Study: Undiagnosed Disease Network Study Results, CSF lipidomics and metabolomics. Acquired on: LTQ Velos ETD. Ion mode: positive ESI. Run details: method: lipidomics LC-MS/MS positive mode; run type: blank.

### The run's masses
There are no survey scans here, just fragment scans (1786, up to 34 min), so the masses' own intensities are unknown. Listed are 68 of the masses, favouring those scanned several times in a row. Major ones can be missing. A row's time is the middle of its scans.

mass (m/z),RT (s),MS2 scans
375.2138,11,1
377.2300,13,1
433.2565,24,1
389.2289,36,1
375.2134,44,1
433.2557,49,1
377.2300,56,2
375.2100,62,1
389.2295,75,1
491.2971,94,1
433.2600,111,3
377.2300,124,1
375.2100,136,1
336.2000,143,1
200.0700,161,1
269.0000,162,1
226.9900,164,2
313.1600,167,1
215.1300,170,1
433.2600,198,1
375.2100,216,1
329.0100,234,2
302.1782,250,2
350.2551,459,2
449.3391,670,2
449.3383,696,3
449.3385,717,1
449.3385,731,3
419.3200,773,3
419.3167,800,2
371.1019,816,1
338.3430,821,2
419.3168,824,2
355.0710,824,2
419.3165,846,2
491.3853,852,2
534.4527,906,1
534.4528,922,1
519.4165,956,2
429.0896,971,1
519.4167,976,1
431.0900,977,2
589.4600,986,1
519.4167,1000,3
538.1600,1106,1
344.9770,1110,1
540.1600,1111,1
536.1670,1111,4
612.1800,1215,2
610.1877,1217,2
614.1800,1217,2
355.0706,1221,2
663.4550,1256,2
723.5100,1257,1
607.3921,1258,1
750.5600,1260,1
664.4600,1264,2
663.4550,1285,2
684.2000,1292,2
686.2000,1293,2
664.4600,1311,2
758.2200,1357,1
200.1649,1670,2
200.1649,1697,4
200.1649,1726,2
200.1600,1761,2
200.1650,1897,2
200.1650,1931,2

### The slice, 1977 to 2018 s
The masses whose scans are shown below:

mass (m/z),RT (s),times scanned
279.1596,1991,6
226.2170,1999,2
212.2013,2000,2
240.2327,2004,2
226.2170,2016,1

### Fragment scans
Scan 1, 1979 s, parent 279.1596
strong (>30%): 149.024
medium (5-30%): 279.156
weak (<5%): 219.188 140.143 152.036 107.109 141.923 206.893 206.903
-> Likely formula C16H22O4 ([M+H]+, ion C16H23O4+). Estimated probability 0.79.
Peak formulas, by exact mass: 149.024 = C8H5O3+; 279.156 = precursor
Possible structures for C16H22O4 [M+H]+ (probability): Diisobutyl phthalate, CC(C)COC(=O)c1ccccc1C(=O)OCC(C)C (15%); Octyl hydrogen phthalate, CCCCCCCCOC(=O)c1ccccc1C(=O)O (6%); Dibutyl phthalate, CCCCOC(=O)c1ccccc1C(=O)OCCCC (6%); none of these (73%)

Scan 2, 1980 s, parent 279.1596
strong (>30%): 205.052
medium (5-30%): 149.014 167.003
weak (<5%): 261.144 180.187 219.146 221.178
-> Ion formula C16H23O4+; adduct and structure open. This scan alone may not settle the call. Some main peaks are unassigned, so the spectrum may be mixed.

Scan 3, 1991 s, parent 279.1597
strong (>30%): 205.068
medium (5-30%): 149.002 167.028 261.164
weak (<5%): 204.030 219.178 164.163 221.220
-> Ion formula C16H23O4+; adduct and structure open. This scan alone may not settle the call. Some main peaks are unassigned, so the spectrum may be mixed.

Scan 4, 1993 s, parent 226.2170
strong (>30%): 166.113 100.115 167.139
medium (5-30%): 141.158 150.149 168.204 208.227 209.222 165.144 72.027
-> Best ion formula, uncertain: C14H28NO+. This scan alone may not settle the call.

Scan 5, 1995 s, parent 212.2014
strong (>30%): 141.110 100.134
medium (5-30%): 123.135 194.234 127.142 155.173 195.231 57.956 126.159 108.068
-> Best ion formula, uncertain: C13H26NO+. This scan alone may not settle the call.

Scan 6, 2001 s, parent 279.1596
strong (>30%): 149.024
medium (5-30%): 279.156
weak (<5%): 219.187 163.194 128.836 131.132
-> Likely formula C16H22O4 ([M+H]+, ion C16H23O4+). Estimated probability 0.75. Likely class: Benzene and substituted derivatives.
Peak formulas, by exact mass: 149.024 = C8H5O3+
Possible structures for C16H22O4 [M+H]+ (probability): Dibutyl phthalate, CCCCOC(=O)c1ccccc1C(=O)OCCCC (26%); Diisobutyl phthalate, CC(C)COC(=O)c1ccccc1C(=O)OCC(C)C (5%); Octyl hydrogen phthalate, CCCCCCCCOC(=O)c1ccccc1C(=O)O (5%); none of these (64%)

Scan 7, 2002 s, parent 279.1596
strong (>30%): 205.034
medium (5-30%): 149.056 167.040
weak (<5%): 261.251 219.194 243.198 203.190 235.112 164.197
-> Best ion formula, uncertain: C16H23O4+. This scan alone may not settle the call. Some main peaks are unassigned, so the spectrum may be mixed.

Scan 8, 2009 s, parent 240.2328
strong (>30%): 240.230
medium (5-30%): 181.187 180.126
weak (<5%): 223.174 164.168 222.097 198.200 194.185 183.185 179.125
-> Best ion formula, uncertain: C15H30NO+. This scan alone may not settle the call.

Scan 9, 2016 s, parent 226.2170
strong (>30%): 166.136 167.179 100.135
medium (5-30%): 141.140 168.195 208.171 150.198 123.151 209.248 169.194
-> Best ion formula, uncertain: C14H28NO+. Estimated probability 0.65.
Peak formulas, by exact mass: 167.179 = C12H23+ (C2H5NO lost); 169.194 = C12H25+ (C2H3NO lost)

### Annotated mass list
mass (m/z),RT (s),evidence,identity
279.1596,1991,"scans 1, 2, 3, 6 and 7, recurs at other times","probably C16H22O4 [M+H]+ (perhaps background, or a peak's tail)"
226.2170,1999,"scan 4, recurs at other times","tentatively C14H28NO+ (perhaps background, or a peak's tail)"
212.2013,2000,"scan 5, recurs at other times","tentatively C13H26NO+ (perhaps background, or a peak's tail)"
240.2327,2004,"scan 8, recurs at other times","tentatively C15H30NO+ (perhaps background, or a peak's tail)"
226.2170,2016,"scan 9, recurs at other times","tentatively C14H28NO+ (perhaps background, or a peak's tail)"